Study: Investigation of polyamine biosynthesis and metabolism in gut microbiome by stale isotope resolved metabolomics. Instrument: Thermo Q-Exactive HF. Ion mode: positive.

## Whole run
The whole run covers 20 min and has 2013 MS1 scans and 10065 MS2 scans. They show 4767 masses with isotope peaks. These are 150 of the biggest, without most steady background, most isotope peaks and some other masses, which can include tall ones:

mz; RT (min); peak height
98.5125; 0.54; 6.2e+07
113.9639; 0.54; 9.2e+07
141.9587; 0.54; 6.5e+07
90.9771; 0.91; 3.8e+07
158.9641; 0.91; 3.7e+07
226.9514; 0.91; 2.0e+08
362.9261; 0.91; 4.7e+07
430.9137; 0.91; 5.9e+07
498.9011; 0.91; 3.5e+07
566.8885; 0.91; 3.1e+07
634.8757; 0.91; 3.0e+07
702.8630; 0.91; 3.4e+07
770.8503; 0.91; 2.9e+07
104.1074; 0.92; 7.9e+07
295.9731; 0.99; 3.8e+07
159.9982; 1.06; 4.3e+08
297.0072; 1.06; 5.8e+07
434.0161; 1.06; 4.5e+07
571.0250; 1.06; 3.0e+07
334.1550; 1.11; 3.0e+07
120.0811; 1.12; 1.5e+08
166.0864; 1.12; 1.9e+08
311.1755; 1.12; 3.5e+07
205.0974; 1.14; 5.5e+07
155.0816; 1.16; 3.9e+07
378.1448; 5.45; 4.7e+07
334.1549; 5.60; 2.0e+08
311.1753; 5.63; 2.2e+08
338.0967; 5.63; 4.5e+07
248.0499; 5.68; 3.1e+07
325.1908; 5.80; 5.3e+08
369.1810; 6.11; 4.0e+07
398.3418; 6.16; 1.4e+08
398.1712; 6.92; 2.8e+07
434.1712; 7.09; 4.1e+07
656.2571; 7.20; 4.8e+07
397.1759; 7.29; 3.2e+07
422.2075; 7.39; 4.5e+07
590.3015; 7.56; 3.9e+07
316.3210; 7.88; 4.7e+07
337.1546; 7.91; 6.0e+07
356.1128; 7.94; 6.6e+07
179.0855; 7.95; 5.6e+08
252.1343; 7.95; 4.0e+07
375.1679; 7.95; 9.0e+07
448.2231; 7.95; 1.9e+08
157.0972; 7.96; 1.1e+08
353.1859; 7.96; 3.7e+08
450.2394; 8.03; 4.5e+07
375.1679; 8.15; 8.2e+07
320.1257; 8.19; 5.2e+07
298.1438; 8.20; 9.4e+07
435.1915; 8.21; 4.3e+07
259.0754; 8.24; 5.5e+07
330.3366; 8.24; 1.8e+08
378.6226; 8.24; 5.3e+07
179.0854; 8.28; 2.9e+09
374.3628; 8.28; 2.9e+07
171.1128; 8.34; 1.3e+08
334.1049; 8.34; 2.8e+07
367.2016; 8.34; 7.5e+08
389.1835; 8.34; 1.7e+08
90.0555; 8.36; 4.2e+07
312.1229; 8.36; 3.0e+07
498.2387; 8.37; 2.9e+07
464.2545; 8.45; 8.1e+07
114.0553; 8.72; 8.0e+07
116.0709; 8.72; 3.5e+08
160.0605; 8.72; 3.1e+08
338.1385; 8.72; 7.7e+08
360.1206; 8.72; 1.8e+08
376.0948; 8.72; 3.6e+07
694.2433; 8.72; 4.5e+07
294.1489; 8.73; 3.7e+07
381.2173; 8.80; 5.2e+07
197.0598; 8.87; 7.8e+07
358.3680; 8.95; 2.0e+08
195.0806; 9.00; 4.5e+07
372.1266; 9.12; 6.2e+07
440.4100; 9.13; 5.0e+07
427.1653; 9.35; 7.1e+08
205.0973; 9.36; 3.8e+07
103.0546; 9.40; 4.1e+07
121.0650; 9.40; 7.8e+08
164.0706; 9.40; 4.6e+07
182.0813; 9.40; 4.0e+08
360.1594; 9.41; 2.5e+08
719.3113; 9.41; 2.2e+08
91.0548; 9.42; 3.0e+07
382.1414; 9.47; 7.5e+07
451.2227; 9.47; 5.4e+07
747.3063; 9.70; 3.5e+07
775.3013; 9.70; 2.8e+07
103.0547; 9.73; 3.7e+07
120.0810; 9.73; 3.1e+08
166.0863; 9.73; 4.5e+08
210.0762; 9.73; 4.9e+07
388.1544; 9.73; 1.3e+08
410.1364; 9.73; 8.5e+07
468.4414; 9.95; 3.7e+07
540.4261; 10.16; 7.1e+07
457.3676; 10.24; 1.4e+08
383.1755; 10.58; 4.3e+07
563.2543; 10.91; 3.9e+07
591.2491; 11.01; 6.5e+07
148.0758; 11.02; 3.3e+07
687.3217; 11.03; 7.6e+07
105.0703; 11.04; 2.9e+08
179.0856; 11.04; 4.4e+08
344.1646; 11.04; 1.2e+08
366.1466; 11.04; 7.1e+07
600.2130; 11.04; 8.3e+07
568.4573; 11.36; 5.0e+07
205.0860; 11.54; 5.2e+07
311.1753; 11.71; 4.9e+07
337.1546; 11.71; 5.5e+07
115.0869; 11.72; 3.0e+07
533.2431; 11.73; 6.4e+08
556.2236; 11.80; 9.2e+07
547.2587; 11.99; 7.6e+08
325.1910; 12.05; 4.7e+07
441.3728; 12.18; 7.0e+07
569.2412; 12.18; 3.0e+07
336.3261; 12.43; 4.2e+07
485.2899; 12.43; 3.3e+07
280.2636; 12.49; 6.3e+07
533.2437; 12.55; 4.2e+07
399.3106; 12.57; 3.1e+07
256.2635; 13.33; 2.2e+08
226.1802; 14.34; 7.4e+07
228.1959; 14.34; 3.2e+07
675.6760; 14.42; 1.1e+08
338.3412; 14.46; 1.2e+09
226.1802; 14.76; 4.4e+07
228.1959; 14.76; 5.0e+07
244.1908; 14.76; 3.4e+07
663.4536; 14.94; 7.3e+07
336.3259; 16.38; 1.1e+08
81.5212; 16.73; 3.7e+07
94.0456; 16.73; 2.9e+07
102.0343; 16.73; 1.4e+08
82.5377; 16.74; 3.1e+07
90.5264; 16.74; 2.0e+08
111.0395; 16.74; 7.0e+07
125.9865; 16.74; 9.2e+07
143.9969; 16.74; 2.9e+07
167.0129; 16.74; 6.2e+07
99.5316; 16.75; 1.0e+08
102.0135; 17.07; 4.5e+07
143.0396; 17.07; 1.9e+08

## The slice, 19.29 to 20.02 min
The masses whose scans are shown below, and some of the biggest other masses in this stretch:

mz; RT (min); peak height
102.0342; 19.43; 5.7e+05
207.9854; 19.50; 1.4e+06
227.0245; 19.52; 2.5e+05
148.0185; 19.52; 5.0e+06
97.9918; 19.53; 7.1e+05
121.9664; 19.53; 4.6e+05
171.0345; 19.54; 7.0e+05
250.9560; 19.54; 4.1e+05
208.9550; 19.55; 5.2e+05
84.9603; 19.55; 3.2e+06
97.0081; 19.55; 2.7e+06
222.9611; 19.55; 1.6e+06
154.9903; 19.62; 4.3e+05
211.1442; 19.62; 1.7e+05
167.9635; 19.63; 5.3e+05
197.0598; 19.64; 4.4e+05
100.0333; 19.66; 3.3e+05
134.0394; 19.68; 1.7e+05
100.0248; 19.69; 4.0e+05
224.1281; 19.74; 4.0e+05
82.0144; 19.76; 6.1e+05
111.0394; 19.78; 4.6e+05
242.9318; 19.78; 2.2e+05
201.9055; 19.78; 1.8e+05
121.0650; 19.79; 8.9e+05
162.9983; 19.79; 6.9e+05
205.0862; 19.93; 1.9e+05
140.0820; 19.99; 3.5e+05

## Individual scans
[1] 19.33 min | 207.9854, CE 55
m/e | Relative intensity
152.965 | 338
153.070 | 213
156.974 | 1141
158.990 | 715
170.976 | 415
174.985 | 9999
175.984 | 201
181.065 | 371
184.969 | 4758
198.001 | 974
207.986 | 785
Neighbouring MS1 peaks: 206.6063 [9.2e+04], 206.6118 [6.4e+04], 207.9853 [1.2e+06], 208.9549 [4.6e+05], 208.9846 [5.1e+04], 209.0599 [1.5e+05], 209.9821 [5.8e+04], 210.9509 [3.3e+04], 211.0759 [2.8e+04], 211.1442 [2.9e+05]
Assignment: Likely inorganic or metal-containing ion. Confidence 0.80.

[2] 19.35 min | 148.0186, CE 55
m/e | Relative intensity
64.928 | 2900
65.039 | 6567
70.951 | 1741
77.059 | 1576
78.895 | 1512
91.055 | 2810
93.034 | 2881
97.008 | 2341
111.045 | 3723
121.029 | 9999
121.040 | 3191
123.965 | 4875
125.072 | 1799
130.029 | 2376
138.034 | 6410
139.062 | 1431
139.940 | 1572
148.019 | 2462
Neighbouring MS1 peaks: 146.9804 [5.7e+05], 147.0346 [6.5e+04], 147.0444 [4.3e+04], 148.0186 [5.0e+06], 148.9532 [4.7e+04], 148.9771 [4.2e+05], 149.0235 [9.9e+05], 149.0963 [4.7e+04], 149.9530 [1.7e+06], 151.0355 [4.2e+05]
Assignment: No confident match or formula.

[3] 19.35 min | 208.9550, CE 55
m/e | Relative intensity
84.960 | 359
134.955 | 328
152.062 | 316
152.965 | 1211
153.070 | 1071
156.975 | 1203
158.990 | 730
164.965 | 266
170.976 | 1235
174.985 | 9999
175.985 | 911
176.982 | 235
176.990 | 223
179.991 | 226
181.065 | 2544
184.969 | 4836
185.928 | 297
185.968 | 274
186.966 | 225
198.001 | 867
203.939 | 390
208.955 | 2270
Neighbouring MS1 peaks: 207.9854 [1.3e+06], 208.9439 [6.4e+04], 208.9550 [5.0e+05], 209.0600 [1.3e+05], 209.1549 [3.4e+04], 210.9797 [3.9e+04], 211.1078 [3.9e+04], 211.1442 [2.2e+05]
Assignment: Likely inorganic or metal-containing ion. Confidence 0.80.

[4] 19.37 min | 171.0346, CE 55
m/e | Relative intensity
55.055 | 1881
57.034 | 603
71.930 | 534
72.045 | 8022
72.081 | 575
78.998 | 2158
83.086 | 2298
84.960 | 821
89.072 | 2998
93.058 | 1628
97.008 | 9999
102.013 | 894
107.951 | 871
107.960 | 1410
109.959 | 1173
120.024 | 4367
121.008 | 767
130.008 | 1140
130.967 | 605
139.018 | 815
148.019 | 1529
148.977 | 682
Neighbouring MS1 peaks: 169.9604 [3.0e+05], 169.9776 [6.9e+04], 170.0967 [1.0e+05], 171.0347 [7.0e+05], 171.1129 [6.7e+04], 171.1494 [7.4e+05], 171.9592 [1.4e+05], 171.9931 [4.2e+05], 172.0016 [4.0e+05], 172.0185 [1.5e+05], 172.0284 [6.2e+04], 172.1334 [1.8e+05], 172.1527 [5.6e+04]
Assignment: Unknown. The spectrum may be mixed.

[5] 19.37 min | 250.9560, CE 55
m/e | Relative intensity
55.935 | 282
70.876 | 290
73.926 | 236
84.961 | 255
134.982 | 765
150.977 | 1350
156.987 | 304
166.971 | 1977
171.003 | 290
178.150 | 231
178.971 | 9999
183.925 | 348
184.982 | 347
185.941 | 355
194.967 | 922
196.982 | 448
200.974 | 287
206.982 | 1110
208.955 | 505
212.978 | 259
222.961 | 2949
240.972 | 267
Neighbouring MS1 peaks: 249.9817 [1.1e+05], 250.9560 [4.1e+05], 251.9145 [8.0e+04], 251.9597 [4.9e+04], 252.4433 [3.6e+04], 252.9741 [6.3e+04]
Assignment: Likely inorganic or metal-containing ion. Confidence 0.80.

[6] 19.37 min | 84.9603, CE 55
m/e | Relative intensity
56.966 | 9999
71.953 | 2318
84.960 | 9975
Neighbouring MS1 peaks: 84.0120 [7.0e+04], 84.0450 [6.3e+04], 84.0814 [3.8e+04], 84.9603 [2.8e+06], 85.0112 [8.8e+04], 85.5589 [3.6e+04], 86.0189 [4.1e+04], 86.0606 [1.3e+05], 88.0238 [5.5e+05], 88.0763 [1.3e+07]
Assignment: Likely inorganic or metal-containing ion. Confidence 0.80.

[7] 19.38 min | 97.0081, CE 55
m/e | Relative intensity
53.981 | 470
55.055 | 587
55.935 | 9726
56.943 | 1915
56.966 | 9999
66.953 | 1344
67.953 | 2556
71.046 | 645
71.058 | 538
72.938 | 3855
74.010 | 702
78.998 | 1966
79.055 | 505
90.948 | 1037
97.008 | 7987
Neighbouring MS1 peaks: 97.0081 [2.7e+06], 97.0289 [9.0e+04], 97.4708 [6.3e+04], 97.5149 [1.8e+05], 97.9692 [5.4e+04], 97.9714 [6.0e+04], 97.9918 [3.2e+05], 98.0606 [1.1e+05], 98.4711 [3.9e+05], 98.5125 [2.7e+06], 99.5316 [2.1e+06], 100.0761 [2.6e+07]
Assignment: Likely inorganic or metal-containing ion. Confidence 0.80.

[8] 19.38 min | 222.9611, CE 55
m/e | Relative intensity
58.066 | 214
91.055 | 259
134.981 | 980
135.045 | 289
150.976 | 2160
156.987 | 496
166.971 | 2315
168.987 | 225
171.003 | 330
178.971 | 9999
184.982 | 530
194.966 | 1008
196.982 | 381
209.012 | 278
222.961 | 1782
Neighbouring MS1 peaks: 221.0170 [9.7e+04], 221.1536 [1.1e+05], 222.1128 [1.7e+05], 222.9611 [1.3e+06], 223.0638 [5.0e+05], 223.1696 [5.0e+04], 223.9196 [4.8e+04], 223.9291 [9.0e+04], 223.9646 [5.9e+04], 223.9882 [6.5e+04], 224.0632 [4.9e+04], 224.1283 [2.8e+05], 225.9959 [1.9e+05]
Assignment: Likely inorganic or metal-containing ion. Confidence 0.80.

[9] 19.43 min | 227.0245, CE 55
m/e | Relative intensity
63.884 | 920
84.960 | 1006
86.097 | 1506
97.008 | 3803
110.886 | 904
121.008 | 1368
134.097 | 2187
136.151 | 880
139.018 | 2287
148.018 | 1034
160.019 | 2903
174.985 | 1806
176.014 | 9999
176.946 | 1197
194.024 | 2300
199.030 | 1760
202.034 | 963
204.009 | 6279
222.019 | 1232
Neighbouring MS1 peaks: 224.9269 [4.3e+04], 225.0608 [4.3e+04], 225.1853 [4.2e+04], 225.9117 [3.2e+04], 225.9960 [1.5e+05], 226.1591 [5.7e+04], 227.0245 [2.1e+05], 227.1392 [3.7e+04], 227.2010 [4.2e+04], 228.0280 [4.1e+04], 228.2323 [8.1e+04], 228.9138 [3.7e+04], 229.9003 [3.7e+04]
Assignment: Losses from the precursor: CO to 199.030.

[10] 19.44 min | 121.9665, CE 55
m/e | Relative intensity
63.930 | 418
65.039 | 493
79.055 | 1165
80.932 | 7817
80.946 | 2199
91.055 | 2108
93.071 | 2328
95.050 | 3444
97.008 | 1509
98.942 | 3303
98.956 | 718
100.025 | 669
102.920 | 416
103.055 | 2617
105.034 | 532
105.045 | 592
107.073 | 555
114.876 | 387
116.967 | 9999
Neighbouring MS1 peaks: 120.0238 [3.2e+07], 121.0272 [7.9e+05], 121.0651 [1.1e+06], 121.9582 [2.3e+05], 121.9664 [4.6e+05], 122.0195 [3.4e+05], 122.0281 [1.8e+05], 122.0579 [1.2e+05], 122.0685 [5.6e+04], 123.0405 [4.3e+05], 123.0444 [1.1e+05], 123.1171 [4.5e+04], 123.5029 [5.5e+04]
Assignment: No confident match or formula. The spectrum may be mixed.

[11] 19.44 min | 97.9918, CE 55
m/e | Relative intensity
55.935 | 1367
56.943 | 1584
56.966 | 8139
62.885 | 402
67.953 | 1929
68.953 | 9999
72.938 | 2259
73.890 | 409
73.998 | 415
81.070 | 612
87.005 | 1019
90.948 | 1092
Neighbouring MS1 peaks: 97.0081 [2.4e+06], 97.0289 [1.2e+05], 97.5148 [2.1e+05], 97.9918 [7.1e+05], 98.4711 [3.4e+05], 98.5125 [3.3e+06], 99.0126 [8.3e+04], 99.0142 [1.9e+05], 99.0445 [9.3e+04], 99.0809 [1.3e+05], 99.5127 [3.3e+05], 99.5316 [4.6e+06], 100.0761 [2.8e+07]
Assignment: Likely inorganic or metal-containing ion. Confidence 0.80. The spectrum may be mixed.

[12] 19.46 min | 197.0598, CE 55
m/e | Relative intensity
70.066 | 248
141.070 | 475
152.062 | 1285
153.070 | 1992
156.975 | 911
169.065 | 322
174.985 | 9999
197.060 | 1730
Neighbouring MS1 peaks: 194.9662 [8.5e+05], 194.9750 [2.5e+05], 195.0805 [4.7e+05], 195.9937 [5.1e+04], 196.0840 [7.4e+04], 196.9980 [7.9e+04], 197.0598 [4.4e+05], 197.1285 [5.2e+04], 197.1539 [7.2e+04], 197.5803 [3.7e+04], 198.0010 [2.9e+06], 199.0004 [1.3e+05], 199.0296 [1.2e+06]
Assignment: Likely formula C13H8O2 ([M+H]+, ion C13H9O2+). Much of the strong signal is not assigned to this ion.

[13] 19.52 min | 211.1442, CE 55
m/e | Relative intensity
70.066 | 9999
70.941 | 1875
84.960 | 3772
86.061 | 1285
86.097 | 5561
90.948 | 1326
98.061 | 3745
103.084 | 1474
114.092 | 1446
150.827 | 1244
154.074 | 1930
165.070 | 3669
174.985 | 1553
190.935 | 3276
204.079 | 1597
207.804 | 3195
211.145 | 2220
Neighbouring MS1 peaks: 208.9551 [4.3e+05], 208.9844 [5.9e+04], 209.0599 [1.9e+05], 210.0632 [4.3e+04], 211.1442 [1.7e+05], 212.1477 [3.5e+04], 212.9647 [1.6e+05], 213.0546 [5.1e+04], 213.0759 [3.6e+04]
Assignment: Ion formula C11H19N2O2+; adduct and structure open. Confidence 1.00.
Chance of each structure for C11H18N2O2 [M+H]+: Cyclo(proline-leucine), CC(C)CC1NC(=O)C2CCCN2C1=O, p=0.19; not listed, p=0.81
Annotated peaks: 70.066: C4H8N+ (C7H11NO2 lost); 86.061: C4H8NO+ (C7H11NO lost); 86.097: C5H12N+ (C6H7NO2 lost); 98.061: C5H8NO+ (C6H11NO lost); 114.092: C6H12NO+ (C5H7NO lost); 154.074: C7H10N2O2+•; 211.145: C11H19N2O2+ precursor

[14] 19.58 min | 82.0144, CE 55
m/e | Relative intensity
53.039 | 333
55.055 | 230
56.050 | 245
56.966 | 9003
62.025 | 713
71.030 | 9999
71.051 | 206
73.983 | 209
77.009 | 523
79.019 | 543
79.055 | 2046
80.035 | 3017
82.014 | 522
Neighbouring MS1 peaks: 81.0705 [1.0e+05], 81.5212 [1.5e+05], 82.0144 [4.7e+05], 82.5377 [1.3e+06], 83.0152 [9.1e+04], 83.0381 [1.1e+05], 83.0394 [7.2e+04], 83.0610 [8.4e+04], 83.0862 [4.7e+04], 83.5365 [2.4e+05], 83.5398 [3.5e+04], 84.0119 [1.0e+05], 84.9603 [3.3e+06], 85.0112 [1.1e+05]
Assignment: Unassigned. The spectrum may be mixed.

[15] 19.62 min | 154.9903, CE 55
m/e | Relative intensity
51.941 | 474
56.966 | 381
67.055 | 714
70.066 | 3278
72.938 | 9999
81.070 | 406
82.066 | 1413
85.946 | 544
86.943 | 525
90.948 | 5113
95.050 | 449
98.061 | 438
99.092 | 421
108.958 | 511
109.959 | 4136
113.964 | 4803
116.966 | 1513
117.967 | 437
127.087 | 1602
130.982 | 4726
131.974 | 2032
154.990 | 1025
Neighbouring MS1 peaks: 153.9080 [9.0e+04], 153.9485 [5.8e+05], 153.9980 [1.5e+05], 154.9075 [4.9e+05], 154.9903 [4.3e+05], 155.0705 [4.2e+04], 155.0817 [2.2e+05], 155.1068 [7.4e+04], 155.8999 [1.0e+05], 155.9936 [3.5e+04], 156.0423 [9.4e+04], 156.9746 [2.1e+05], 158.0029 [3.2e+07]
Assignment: Likely inorganic or metal-containing ion. Confidence 0.65. The spectrum may be mixed.

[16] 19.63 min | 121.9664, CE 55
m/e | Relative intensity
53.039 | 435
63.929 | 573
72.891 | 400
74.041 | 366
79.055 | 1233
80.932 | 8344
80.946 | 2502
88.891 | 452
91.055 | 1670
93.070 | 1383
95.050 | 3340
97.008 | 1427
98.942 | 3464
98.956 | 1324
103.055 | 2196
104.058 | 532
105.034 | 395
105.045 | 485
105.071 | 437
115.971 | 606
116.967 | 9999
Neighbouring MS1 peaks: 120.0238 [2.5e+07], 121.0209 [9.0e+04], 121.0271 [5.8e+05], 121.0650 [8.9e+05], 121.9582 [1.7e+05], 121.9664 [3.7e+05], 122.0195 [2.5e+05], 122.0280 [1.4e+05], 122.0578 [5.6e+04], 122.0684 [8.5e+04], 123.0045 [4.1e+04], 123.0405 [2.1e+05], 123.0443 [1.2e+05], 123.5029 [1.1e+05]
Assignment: Unassigned. The spectrum may be mixed.

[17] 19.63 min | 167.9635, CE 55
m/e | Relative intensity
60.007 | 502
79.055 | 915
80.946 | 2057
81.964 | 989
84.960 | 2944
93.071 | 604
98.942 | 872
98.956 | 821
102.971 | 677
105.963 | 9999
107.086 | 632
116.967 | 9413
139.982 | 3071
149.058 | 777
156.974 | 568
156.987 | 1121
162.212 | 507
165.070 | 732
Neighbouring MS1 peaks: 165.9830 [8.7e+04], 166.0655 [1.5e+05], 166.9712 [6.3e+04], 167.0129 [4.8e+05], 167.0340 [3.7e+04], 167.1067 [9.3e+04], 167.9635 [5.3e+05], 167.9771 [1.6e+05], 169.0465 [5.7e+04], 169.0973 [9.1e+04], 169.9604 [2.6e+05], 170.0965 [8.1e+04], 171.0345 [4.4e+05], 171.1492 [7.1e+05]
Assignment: Likely inorganic or metal-containing ion. Confidence 0.80.

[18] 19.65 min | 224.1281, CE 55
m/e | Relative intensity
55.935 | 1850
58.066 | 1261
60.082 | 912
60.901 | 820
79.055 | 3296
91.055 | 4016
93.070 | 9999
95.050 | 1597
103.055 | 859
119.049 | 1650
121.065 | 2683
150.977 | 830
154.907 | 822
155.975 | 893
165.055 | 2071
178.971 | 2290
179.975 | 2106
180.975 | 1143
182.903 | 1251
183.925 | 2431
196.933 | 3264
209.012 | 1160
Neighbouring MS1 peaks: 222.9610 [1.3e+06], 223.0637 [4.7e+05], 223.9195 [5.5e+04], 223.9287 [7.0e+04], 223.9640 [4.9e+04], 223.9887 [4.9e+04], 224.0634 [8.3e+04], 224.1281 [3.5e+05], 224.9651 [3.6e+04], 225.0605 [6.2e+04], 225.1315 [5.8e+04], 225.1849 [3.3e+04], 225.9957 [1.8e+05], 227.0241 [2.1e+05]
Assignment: Ion formula C12H18NO3+; adduct and structure open. Confidence 0.97.
Annotated peaks: 58.066: C3H8N+ (C9H10O3 lost); 60.082: C3H10N+ (C9H8O3 lost); 79.055: C6H7+ (C6H11NO3 lost); 91.055: C7H7+ (C5H11NO3 lost); 93.070: C7H9+ (C5H9NO3 lost); 95.050: C6H7O+ (C6H11NO2 lost); 103.055: C8H7+ (C4H11NO3 lost); 119.049: C8H7O+ (C4H11NO2 lost); 121.065: C8H9O+ (C4H9NO2 lost); 165.055: C9H9O3+ (C3H9N lost)

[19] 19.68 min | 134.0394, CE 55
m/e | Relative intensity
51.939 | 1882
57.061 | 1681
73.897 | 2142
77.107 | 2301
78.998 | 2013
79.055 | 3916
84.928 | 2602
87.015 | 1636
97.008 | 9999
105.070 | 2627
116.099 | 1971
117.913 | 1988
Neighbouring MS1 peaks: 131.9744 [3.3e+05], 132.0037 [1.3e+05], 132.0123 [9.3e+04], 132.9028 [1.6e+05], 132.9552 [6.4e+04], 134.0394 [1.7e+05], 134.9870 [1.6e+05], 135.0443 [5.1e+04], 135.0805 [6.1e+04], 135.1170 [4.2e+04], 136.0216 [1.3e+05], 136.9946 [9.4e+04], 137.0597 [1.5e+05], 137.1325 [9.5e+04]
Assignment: No confident match or formula.

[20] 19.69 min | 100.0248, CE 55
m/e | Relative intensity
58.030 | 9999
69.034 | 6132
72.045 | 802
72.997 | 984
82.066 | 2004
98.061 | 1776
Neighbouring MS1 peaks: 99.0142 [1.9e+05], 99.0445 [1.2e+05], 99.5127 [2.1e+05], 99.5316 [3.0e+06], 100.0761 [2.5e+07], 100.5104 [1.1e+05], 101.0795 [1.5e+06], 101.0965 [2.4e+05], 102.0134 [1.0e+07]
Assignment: Unknown. The spectrum may be mixed.

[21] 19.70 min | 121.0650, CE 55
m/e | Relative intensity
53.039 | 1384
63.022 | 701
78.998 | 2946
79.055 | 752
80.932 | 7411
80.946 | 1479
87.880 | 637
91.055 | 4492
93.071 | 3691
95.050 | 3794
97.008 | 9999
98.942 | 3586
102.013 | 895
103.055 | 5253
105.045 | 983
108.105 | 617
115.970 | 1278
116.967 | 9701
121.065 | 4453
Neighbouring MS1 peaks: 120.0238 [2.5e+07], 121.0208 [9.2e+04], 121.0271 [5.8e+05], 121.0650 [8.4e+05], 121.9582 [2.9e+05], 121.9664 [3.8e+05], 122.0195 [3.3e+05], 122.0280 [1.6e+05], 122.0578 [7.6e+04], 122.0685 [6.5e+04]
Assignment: Ion formula C8H9O+; adduct and structure open. Much of the strong signal is not assigned to this ion.

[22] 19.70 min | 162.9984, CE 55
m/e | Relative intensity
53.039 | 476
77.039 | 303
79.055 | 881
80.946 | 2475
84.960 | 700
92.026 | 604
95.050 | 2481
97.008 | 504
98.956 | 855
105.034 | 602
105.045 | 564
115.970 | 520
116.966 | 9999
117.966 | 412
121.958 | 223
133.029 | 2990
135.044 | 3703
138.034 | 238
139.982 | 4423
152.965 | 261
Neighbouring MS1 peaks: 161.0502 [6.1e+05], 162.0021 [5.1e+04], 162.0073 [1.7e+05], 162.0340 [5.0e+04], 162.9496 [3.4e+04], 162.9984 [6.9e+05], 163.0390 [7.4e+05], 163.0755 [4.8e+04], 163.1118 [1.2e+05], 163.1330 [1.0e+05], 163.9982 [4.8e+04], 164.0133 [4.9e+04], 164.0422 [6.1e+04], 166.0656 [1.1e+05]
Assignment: No annotation. The spectrum may be mixed.

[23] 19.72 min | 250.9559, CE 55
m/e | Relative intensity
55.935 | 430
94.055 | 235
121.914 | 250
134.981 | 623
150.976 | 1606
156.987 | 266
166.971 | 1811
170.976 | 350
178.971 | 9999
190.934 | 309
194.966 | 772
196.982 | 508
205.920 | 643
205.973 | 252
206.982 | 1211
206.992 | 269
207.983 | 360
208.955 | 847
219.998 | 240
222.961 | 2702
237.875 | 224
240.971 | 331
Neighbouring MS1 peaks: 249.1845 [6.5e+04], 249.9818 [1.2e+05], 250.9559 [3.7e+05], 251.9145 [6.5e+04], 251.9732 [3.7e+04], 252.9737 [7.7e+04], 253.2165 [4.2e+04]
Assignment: Likely inorganic or metal-containing ion. Confidence 0.80.

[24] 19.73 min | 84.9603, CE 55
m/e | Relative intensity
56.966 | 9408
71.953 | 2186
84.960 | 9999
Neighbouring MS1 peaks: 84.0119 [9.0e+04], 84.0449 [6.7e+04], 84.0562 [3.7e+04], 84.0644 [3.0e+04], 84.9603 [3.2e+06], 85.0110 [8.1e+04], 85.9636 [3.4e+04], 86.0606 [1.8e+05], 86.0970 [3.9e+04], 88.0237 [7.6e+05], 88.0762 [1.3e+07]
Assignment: Likely inorganic or metal-containing ion. Confidence 0.80.

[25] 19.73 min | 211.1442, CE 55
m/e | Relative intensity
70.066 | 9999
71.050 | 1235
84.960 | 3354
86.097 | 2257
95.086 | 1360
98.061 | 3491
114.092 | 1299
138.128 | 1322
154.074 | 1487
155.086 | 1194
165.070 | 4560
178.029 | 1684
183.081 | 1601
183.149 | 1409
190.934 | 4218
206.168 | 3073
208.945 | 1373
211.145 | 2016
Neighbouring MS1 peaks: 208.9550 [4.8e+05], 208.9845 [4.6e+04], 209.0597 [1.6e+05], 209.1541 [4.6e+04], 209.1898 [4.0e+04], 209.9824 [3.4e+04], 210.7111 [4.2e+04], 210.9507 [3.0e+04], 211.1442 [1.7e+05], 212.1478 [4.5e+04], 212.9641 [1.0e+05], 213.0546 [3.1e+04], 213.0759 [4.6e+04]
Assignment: [M+H]+ of C11H18N2O2; a weak lead is Cyclo(proline-leucine), CC(C)CC1NC(=O)C2CCCN2C1=O or something close to it. Confidence 0.60.
Chance of each structure for C11H18N2O2 [M+H]+: Cyclo(proline-leucine), CC(C)CC1NC(=O)C2CCCN2C1=O, p=0.39; not listed, p=0.61
Annotated peaks: 70.066: C4H8N+ (C7H11NO2 lost); 71.050: C4H7O+ (C7H12N2O lost); 86.097: C5H12N+ (C6H7NO2 lost); 95.086: C7H11+ (C4H8N2O2 lost); 98.061: C5H8NO+ (C6H11NO lost); 114.092: C6H12NO+ (C5H7NO lost); 138.128: C9H16N+ (C2H3NO2 lost); 154.074: C7H10N2O2+•; 183.149: C10H19N2O+ (CO lost); 211.145: C11H19N2O2+ precursor

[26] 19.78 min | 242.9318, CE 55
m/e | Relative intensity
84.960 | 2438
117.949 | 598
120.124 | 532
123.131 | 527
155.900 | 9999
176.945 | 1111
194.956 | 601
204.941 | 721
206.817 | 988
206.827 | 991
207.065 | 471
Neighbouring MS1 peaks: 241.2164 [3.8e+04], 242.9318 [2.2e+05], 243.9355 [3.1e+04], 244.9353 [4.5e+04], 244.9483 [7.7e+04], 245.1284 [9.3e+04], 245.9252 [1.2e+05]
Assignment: Likely inorganic or metal-containing ion. Confidence 0.80.

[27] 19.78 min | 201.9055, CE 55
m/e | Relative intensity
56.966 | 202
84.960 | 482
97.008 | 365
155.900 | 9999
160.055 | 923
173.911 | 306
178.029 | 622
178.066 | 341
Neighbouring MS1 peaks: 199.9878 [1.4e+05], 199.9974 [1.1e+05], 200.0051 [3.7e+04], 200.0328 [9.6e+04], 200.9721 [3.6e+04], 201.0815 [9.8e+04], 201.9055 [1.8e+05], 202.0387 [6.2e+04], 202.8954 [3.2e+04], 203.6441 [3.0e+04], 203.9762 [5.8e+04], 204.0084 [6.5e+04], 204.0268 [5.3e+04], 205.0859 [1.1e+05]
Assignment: Likely inorganic or metal-containing ion. Confidence 0.80.

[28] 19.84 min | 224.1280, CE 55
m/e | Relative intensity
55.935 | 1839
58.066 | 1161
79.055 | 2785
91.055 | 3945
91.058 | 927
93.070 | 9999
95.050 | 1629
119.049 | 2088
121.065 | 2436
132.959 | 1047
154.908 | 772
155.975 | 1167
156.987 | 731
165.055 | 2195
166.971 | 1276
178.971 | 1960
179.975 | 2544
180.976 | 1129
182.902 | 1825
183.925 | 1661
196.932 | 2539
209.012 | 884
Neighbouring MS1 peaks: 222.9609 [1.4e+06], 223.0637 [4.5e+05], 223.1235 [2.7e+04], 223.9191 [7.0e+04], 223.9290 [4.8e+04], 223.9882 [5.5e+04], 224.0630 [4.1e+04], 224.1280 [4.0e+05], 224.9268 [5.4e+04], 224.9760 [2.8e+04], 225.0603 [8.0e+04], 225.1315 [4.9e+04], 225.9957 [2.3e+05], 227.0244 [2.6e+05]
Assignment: Ion formula C12H18NO3+; adduct and structure open. Confidence 0.94.
Annotated peaks: 58.066: C3H8N+ (C9H10O3 lost); 79.055: C6H7+ (C6H11NO3 lost); 91.055: C7H7+ (C5H11NO3 lost); 93.070: C7H9+ (C5H9NO3 lost); 95.050: C6H7O+ (C6H11NO2 lost); 119.049: C8H7O+ (C4H11NO2 lost); 121.065: C8H9O+ (C4H9NO2 lost); 165.055: C9H9O3+ (C3H9N lost)

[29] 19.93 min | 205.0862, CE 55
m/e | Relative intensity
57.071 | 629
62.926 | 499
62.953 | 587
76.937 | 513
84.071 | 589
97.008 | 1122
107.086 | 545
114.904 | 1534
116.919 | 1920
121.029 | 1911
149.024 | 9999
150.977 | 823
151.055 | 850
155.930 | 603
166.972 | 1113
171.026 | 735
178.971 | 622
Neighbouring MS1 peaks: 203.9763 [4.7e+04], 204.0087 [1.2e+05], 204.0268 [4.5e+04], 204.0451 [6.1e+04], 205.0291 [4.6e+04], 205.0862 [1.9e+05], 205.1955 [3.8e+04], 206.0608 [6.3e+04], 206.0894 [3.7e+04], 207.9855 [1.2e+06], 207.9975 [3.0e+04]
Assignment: Ion formula C12H13O3+; adduct and structure open. Confidence 0.99.
Chance of each structure for C12H14O4 [M+H-H2O]+: Diethyl phthalate, CCOC(=O)c1ccccc1C(=O)OCC, p=0.13; Monobutyl phthalate, CCCCOC(=O)c1ccccc1C(=O)O, p=0.05; not listed, p=0.82
Annotated peaks: 57.071: C4H9+ (C8H4O3 lost); 107.086: C8H11+ (C4H2O3 lost); 121.029: C7H5O2+ (C5H8O lost); 149.024: C8H5O3+ (C4H8 lost); 151.055: C12H7+ (3 H2O lost)

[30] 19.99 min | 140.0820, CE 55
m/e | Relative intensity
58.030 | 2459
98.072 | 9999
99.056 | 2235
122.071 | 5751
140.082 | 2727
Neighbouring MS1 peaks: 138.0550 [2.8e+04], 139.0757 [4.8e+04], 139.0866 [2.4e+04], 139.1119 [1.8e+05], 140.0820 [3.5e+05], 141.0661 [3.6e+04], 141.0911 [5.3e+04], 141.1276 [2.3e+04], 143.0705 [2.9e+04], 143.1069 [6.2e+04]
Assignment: Likely formula C6H9N3O ([M+H]+, ion C6H10N3O+). Confidence 0.99.
Chance of each structure for C6H9N3O [M+H]+: N-(1-methylpyrazol-4-yl)acetamide, CC(=O)Nc1cnn(C)c1, p=0.07; N-(2-methyl-1H-imidazol-5-yl)acetamide, CC(=O)Nc1cnc(C)[nH]1, p=0.06; not listed, p=0.87
Annotated peaks: 58.030: C2H4NO+ (C4H6N2 lost); 98.072: C4H8N3+ (C2H2O lost); 99.056: C4H7N2O+ (C2H3N lost); 122.071: C6H8N3+ (H2O lost); 140.082: C6H10N3O+ precursor

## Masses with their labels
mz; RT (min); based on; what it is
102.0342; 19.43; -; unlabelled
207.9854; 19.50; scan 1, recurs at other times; probably an inorganic or metal-containing ion (perhaps background, or a peak's tail)
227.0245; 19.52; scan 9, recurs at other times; unlabelled (perhaps background, or a peak's tail)
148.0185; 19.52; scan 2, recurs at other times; unlabelled (perhaps background, or a peak's tail)
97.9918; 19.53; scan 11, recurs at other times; probably an inorganic or metal-containing ion (perhaps background, or a peak's tail)
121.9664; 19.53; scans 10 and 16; unlabelled
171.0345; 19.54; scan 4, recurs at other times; unlabelled (perhaps background, or a peak's tail)
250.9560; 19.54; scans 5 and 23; probably an inorganic or metal-containing ion
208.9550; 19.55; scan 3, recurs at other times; probably an inorganic or metal-containing ion (perhaps background, or a peak's tail)
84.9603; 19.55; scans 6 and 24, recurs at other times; probably an inorganic or metal-containing ion (perhaps background, or a peak's tail)
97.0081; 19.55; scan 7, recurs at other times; probably an inorganic or metal-containing ion (perhaps background, or a peak's tail)
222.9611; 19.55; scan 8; probably an inorganic or metal-containing ion
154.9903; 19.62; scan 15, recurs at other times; probably an inorganic or metal-containing ion (perhaps background, or a peak's tail)
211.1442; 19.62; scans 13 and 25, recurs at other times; tentatively Cyclo(proline-leucine) or an isomer, C11H18N2O2 [M+H]+ (perhaps background, or a peak's tail)
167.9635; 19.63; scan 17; probably an inorganic or metal-containing ion
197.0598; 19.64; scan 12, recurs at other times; probably C13H8O2 [M+H]+ (the spectrum may be mixed) (perhaps background, or a peak's tail)
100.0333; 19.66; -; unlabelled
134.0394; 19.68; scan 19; unlabelled
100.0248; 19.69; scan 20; unlabelled
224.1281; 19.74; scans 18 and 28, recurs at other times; C12H18NO3+ (perhaps background, or a peak's tail)
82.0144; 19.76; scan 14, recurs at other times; unlabelled (perhaps background, or a peak's tail)
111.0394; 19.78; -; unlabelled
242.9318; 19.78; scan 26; probably an inorganic or metal-containing ion
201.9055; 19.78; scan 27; probably an inorganic or metal-containing ion
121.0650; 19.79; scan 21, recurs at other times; probably C8H9O+ (the spectrum may be mixed) (perhaps background, or a peak's tail)
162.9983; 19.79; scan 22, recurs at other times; unlabelled (perhaps background, or a peak's tail)
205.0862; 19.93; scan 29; C12H13O3+
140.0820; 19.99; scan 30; probably C6H9N3O [M+H]+